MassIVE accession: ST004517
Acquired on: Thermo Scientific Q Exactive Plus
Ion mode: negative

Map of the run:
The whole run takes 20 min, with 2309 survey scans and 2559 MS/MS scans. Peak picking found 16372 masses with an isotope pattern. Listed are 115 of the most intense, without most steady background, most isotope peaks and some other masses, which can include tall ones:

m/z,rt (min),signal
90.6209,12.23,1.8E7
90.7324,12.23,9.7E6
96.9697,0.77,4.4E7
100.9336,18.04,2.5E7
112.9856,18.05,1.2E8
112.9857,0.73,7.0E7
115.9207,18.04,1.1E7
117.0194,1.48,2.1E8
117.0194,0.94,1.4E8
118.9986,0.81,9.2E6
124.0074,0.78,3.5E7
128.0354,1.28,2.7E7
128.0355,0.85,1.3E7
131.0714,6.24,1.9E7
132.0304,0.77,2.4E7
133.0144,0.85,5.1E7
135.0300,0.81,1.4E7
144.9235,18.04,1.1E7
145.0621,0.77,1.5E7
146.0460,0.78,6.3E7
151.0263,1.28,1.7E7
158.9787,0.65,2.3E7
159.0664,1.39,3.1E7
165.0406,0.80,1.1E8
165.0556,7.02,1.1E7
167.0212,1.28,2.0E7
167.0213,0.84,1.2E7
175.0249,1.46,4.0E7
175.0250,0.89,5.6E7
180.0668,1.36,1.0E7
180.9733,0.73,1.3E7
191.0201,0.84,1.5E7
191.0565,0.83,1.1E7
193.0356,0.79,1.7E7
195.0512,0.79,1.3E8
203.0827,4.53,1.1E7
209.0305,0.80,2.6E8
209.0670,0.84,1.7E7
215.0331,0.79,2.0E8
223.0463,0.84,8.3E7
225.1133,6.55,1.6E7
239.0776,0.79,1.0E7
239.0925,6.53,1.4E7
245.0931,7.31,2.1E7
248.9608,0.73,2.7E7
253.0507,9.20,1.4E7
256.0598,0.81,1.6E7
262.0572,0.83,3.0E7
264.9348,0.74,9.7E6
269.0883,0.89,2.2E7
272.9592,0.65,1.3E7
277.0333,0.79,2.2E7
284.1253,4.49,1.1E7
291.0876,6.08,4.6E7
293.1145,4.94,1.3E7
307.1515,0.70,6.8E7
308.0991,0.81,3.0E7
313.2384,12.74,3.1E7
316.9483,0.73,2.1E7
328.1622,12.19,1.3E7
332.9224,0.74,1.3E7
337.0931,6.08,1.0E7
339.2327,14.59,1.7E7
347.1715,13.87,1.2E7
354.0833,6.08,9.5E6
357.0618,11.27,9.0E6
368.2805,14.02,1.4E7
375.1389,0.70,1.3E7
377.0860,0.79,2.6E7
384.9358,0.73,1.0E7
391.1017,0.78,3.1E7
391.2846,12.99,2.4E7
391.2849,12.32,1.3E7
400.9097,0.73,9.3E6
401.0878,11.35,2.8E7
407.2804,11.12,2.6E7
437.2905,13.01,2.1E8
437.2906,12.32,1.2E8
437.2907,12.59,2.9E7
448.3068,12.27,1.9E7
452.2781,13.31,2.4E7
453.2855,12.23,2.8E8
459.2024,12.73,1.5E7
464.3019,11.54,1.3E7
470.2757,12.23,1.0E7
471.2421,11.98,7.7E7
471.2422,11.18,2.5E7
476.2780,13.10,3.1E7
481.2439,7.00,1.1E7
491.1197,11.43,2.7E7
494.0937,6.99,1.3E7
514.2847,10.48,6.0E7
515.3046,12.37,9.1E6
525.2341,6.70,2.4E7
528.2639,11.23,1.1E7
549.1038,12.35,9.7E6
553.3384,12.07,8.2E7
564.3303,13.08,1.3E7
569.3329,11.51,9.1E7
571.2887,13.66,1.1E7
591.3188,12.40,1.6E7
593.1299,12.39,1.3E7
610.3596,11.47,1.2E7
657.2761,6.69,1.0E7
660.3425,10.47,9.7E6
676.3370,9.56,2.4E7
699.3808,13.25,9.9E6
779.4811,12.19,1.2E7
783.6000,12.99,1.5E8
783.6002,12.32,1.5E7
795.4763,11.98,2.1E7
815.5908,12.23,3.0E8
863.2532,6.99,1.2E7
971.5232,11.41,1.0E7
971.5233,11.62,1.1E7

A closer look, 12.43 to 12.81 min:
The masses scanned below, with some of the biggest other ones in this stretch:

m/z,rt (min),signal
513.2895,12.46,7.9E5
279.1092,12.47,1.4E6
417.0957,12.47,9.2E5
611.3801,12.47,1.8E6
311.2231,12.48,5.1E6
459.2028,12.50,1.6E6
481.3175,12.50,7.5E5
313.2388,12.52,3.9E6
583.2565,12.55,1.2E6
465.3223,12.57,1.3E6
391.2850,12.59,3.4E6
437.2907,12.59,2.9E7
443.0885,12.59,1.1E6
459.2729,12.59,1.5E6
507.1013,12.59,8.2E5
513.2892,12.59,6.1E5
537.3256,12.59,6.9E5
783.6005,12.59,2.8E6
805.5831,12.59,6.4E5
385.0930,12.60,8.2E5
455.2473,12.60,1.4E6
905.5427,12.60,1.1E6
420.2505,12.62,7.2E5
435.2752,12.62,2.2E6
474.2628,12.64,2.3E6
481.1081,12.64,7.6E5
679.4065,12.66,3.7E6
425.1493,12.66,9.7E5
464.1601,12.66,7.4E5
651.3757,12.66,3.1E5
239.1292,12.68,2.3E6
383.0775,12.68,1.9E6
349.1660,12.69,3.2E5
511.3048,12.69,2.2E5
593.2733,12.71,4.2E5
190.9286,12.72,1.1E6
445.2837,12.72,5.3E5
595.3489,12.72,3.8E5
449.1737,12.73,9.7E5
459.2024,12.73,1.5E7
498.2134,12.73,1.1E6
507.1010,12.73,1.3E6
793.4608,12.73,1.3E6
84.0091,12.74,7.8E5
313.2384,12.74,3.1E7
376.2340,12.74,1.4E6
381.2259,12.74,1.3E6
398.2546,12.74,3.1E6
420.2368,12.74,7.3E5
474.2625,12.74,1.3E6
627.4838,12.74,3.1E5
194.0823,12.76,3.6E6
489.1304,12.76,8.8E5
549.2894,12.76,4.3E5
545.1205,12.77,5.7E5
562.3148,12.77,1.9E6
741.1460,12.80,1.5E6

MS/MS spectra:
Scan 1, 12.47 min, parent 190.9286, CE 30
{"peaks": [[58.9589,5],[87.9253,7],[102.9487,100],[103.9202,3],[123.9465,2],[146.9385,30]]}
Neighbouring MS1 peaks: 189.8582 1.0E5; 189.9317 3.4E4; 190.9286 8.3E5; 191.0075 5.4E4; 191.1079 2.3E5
Reads as inorganic or metal-containing ion.

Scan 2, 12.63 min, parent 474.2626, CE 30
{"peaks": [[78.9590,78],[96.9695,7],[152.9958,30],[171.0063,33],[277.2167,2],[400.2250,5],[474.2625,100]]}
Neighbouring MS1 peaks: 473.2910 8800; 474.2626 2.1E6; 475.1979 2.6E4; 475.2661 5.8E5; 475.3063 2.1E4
[M-H]- of C23H42NO7P; a weak lead is GP-NAE 18:3, CCC=CCC=CCC=CCCCCCCCC(=O)NCCOP(=O)(O)OCC(O)CO or something close to it.
Annotated peaks: m/z 78.9590 O3P-; m/z 96.9695 H2O4P-; m/z 152.9958 C3H6O5P-; m/z 171.0063 C3H8O6P-; m/z 400.2250 C20H35NO5P- (loss of C3H6O2); m/z 474.2625 C23H41NO7P- precursor

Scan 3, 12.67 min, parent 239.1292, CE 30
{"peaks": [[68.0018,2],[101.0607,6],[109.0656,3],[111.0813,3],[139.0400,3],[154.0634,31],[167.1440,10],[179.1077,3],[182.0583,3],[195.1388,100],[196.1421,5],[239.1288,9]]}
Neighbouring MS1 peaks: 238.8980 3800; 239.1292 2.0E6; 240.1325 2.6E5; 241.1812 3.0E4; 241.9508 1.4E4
Ion C13H19O4-, likely [M-H]- of C13H20O4; structure open.
Annotated peaks: m/z 101.0607 C5H9O2-; m/z 154.0634 C8H10O3-•; m/z 167.1440 C11H19O- (loss of C2O3); m/z 195.1388 C12H19O2- (loss of CO2); m/z 239.1288 C13H19O4- precursor
Possible structures for C13H20O4 [M-H]- (probability): CC(C)CC(=O)C1=C(O)C(CC(C)C)OC1=O 0.07; CC(C)(C)C(=O)C1(O)OC(=O)C=C1C(C)(C)C (in silico) 0.07; other 0.86

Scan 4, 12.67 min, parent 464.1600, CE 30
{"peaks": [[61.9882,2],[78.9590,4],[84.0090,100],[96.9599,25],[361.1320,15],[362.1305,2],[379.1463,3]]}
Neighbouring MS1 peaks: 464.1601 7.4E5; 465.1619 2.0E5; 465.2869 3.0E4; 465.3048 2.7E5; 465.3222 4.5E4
Tentative formulas, best first: C19H30NO10S-, score 0.54. The first would be C19H31NO10S as [M-H]-. Under C19H30NO10S-: assigned product ions: 361.1320 C16H25O7S-, 96.9599 HO4S-, 84.0090 C3H2NO2-.

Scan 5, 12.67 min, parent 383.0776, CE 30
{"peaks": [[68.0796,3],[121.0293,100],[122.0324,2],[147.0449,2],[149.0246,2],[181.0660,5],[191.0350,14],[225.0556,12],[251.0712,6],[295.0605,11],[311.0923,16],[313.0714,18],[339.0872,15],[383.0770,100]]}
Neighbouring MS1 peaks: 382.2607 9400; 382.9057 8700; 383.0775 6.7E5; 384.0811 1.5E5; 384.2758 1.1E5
Ion C20H15O8-, likely [M-H]- of C20H16O8; structure open.
Annotated peaks: m/z 121.0293 C7H5O2-; m/z 181.0660 C13H9O-; m/z 191.0350 C10H7O4-; m/z 225.0556 C14H9O3-; m/z 251.0712 C16H11O3-; m/z 295.0605 C17H11O5- (loss of C3H4O3); m/z 311.0923 C18H15O5- (loss of C2O3); m/z 313.0714 C17H13O6- (loss of C3H2O2); m/z 339.0872 C19H15O6- (loss of CO2); m/z 383.0770 C20H15O8- precursor
Possible structures for C20H16O8 [M-H]- (probability): O=C1OCCOC(=O)c2ccc(cc2)C(=O)OCCOC(=O)c2ccc1cc2 0.34; O=C1OCCOC(=O)c2ccccc2C(=O)OCCOC(=O)c2ccccc21 0.15; O=C1OCCOC(=O)c2cccc(c2)C(=O)OCCOC(=O)c2cccc1c2 0.09; other 0.42

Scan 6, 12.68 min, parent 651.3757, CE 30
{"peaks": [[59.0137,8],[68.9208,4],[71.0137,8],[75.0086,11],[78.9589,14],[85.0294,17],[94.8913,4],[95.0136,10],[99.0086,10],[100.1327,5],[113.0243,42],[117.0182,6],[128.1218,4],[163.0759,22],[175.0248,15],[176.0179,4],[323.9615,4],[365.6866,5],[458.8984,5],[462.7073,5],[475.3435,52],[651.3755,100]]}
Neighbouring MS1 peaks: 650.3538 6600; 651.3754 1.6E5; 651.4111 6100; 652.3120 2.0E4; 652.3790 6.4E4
Ion formula C35H55O11-; adduct and structure open.
Annotated peaks: m/z 59.0137 C2H3O2-; m/z 71.0137 C3H3O2-; m/z 75.0086 C2H3O3-; m/z 85.0294 C4H5O2-; m/z 95.0136 C5H3O2-; m/z 99.0086 C4H3O3-; m/z 113.0243 C5H5O3-; m/z 163.0759 C10H11O2-; m/z 175.0248 C6H7O6-; m/z 475.3435 C29H47O5-; m/z 651.3755 C35H55O11- precursor

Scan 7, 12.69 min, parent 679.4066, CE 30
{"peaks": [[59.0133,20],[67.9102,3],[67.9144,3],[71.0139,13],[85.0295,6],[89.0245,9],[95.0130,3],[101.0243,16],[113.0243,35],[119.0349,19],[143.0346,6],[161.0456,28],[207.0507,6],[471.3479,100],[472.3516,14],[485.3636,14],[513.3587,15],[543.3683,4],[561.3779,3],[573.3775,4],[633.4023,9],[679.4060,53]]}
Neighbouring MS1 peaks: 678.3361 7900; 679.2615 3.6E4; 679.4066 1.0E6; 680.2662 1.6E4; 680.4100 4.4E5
Ion formula C37H59O11-; adduct and structure open.
Annotated peaks: m/z 59.0133 C2H3O2-; m/z 71.0139 C3H3O2-; m/z 85.0295 C4H5O2-; m/z 89.0245 C3H5O3-; m/z 101.0243 C4H5O3-; m/z 113.0243 C5H5O3-; m/z 119.0349 C4H7O4-; m/z 143.0346 C6H7O4-; m/z 161.0456 C6H9O5-; m/z 207.0507 C7H11O7-; m/z 471.3479 C30H47O4-; m/z 485.3636 C31H49O4-; m/z 513.3587 C32H49O5-; m/z 633.4023 C36H57O9- (loss of CH2O2); m/z 679.4060 C37H59O11- precursor

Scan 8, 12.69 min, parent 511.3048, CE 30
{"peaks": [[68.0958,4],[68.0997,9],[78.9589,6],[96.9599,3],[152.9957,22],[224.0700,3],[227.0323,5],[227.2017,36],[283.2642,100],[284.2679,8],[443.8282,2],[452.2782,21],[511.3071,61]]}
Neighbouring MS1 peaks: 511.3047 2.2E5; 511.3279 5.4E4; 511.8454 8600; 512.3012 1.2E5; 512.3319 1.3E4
[M-H]- of LPG 18:0, C24H49O9P (rule-based lipid annotation). The spectrum gives chain length, not branching or attachment site.
Annotated peaks: m/z 78.9589 O3P-; m/z 152.9957 C3H6O5P-; m/z 227.0323 C6H12O7P-; m/z 227.2017 C14H27O2-; m/z 283.2642 C18H35O2-; m/z 511.3071 C24H48O9P- precursor

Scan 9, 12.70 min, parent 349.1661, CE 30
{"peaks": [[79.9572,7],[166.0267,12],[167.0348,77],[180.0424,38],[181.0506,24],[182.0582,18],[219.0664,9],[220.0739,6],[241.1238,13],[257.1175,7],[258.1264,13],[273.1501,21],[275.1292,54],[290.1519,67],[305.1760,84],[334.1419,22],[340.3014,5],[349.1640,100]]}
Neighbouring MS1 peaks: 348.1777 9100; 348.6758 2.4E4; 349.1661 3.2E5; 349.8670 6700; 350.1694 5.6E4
Ion formula C19H25O6-; adduct and structure open.
Annotated peaks: m/z 166.0267 C8H6O4-•; m/z 167.0348 C8H7O4-; m/z 180.0424 C9H8O4-•; m/z 181.0506 C9H9O4-; m/z 182.0582 C9H10O4-•; m/z 219.0664 C12H11O4-; m/z 241.1238 C16H17O2-; m/z 257.1175 C16H17O3- (loss of C3H8O3); m/z 258.1264 C16H18O3-•; m/z 273.1501 C17H21O3- (loss of C2H4O3); m/z 275.1292 C16H19O4- (loss of C3H6O2); m/z 290.1519 C17H22O4-•; m/z 305.1760 C18H25O4- (loss of CO2); m/z 334.1419 C18H22O6-•; m/z 349.1640 C19H25O6- precursor

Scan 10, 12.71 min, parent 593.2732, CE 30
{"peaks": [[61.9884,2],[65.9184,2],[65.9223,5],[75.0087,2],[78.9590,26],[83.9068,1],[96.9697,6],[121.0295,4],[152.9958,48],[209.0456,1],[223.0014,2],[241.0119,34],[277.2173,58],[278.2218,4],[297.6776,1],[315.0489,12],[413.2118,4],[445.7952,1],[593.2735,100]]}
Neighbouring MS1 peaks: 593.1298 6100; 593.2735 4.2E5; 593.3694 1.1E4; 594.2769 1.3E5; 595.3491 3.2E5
Level 3: LPI 18:3 | C27H47O12P | [M-H]-.
Annotated peaks: m/z 78.9590 O3P-; m/z 96.9697 H2O4P-; m/z 121.0295 C7H5O2-; m/z 152.9958 C3H6O5P-; m/z 241.0119 C6H10O8P-; m/z 277.2173 C18H29O2-; m/z 315.0489 C9H16O10P-; m/z 593.2735 C27H46O12P- precursor

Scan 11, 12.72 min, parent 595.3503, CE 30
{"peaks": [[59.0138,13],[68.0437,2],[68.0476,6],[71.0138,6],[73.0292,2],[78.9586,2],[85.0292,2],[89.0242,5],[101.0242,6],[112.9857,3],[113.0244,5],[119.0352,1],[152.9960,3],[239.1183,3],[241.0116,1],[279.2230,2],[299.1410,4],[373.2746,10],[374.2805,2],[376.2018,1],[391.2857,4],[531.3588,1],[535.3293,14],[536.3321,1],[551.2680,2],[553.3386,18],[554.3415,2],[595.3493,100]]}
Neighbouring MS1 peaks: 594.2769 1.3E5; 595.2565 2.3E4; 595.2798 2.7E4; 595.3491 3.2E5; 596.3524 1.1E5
Losses from the precursor: C2H2O to 553.3386, C2H4O2 to 535.3293.

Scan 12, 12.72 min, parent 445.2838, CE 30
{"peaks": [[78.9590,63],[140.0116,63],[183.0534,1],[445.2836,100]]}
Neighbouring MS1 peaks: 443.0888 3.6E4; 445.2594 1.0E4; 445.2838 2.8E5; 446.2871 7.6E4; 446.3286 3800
Tentative formulas, best first: C22H42N2O5P-, score 0.86. The first would be C22H43N2O5P as [M-H]-. Under C22H42N2O5P-: assigned ions: 140.0116 C2H7NO4P-, 78.9590 O3P-.

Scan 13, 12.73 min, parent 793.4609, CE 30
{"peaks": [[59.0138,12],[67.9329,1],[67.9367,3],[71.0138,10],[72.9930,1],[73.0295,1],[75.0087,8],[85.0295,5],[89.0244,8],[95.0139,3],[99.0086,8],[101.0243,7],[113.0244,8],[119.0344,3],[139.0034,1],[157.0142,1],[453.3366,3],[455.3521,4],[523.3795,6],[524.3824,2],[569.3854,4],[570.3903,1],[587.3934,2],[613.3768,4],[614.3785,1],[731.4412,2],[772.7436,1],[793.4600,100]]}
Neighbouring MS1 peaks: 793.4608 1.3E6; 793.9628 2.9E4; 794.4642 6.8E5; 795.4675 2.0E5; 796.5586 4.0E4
No annotation.

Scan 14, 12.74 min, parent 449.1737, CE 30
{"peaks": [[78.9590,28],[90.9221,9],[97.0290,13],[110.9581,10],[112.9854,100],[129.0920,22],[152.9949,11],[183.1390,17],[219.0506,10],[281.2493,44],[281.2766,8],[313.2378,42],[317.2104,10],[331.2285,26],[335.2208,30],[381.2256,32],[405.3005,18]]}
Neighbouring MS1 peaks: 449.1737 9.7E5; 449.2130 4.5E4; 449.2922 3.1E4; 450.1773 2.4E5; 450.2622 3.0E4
No annotation.

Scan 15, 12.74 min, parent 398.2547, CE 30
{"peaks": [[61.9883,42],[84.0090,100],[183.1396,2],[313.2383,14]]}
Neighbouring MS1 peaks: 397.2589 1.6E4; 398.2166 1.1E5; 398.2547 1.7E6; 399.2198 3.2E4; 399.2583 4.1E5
Formula only (level 4): ion C21H36NO6-; adduct uncertain.
Annotated peaks: m/z 84.0090 C3H2NO2-; m/z 313.2383 C18H33O4- (loss of C3H3NO2)

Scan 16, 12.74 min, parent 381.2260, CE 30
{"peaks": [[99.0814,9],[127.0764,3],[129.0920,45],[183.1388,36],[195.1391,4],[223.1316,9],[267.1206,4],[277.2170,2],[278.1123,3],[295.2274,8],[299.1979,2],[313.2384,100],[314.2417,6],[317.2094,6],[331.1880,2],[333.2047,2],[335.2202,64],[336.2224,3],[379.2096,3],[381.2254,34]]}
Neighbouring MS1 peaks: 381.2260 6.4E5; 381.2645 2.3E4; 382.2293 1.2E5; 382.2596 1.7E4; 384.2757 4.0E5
Ion formula C19H34NaO6-; adduct and structure open. Another ion of the same compound would help confirm this.
Annotated peaks: m/z 99.0814 C6H11O-; m/z 129.0920 C7H13O2-; m/z 183.1388 C11H19O2-; m/z 223.1316 C11H20NaO3-; m/z 267.1206 C12H20NaO5-; m/z 295.2274 C18H31O3- (loss of CH3NaO3); m/z 313.2384 C18H33O4- (loss of CHNaO2); m/z 317.2094 C18H30NaO3- (loss of CH2O2 + H2O); m/z 335.2202 C18H32NaO4- (loss of CH2O2); m/z 381.2254 C19H34NaO6- precursor

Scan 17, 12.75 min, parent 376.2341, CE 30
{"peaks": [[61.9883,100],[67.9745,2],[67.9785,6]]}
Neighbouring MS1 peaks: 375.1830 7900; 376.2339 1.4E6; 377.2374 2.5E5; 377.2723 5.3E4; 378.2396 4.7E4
Best ion formula, uncertain: C18H34NO7-.

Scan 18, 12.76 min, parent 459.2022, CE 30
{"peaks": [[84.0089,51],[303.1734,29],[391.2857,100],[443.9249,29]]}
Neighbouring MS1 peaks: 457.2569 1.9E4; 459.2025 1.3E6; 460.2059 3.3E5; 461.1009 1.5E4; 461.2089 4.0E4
Best ion formula, uncertain: C25H31O8-. This scan alone may not settle the call. Some main peaks are unassigned, so the spectrum may be mixed.

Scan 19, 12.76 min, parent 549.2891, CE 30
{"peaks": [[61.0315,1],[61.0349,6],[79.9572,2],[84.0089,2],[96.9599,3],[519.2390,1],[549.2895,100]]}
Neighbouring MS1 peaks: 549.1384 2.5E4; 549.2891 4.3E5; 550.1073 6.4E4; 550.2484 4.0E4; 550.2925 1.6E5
Best ion formula, uncertain: C30H45O7S-.

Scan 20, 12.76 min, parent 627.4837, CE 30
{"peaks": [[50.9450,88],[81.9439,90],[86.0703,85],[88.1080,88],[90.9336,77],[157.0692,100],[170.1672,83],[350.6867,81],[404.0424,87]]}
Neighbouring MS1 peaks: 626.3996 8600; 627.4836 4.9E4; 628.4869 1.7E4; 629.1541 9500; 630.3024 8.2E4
Best ion formula, uncertain: C36H67O8-. Another ion of the same compound would help confirm this. Some main peaks are unassigned, so the spectrum may be mixed.

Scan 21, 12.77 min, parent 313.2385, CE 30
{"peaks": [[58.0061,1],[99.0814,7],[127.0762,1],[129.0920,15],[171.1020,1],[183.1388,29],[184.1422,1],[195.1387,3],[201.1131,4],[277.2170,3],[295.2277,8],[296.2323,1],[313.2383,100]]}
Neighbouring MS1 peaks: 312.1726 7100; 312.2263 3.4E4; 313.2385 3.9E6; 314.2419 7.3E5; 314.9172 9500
Lipid FA 18:1;O2 (C18H34O4, [M-H]-), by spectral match. The places of the oxygens and of any double bond are not determined.
Annotated peaks: m/z 99.0814 C6H11O-; m/z 127.0762 C7H11O2-; m/z 129.0920 C7H13O2-; m/z 183.1388 C11H19O2-; m/z 195.1387 C12H19O2-; m/z 277.2170 C18H29O2- (loss of 2 H2O); m/z 295.2277 C18H31O3- (loss of H2O); m/z 313.2383 C18H33O4- precursor

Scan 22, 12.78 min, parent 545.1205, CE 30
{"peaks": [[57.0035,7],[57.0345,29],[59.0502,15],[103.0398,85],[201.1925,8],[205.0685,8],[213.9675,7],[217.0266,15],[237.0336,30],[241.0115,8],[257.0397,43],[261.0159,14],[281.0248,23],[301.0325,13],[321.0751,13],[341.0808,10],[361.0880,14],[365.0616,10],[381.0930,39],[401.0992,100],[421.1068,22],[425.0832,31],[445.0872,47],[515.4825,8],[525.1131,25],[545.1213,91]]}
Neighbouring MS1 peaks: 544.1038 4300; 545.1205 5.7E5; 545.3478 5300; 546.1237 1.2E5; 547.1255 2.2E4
Losses from the precursor: HF to 525.1131.

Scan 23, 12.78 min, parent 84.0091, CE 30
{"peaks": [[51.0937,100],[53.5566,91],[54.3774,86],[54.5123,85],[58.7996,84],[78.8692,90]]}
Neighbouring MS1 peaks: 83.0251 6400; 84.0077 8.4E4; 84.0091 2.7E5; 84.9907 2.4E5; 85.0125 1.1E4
Ion formula C3H2NO2-; adduct and structure open. This scan alone may not settle the call. Some main peaks are unassigned, so the spectrum may be mixed.

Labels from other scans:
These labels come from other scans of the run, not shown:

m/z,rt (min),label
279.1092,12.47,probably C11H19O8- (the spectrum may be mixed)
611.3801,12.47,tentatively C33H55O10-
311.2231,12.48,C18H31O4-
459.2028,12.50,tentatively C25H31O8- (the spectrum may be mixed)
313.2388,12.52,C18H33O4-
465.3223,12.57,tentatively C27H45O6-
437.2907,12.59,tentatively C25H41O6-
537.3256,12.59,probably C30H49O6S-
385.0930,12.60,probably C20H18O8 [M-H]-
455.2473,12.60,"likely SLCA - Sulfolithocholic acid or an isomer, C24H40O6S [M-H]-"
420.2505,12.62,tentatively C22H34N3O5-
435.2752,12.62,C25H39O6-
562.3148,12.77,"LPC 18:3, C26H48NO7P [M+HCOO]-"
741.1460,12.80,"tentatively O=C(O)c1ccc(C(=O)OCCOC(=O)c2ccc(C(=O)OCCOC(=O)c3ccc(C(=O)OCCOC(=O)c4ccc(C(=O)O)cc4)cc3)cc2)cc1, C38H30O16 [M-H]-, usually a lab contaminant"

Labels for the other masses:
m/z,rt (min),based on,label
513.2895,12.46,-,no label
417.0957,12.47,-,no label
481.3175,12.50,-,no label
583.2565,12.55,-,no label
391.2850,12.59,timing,probably [M-H]- of the molecule that gives 437.2907 (tentatively C24H40O4)
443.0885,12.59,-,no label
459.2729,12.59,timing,probably [M-H+HCOONa]- of the molecule that gives 437.2907 (tentatively C24H40O4)
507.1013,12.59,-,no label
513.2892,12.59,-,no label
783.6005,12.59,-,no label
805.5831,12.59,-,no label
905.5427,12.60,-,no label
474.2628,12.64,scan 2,"tentatively GP-NAE 18:3 or an isomer, C23H42NO7P [M-H]-"
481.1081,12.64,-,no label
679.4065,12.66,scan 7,C37H59O11-
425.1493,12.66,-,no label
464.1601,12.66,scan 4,no label
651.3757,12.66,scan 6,C35H55O11-
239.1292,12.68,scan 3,probably C13H20O4 [M-H]-
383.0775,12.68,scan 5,probably C20H16O8 [M-H]-
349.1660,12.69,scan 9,C19H25O6-
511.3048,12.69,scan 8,"LPG 18:0, C24H49O9P [M-H]-"
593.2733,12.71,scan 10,"LPI 18:3, C27H47O12P [M-H]-"
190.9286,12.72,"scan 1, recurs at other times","probably an inorganic or metal-containing ion (perhaps background, or a peak's tail)"
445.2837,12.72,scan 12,no label
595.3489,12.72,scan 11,no label
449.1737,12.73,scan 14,no label
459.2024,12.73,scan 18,tentatively C25H31O8- (the spectrum may be mixed)
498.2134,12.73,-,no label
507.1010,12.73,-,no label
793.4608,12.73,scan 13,no label
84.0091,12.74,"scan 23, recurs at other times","probably C3H2NO2- (the spectrum may be mixed) (perhaps background, or a peak's tail)"
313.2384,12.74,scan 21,"putatively FA 18:1;O2, C18H34O4 [M-H]-"
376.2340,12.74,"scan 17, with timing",probably [M+NO3]- of the molecule that gives 313.2384 (putatively FA 18:1;O2)
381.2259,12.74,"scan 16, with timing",probably [M-H+HCOONa]- of the molecule that gives 313.2384 (putatively FA 18:1;O2)
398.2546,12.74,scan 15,C21H36NO6-
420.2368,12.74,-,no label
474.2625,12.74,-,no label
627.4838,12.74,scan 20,tentatively C36H67O8- (the spectrum may be mixed)
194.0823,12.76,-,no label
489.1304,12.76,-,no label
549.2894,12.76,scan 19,tentatively C30H45O7S-
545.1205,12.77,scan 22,no label

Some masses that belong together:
- At 12.59 min, 3 masses probably come from one molecule, C24H40O4: 437.2907 [M+HCOO]-, 391.2850 [M-H]- and 459.2729 [M-H+HCOONa]-.
- At 12.74 min, 3 masses probably come from one molecule, putatively FA 18:1;O2 (C18H34O4): 313.2384 [M-H]-, 376.2340 [M+NO3]- and 381.2259 [M-H+HCOONa]-.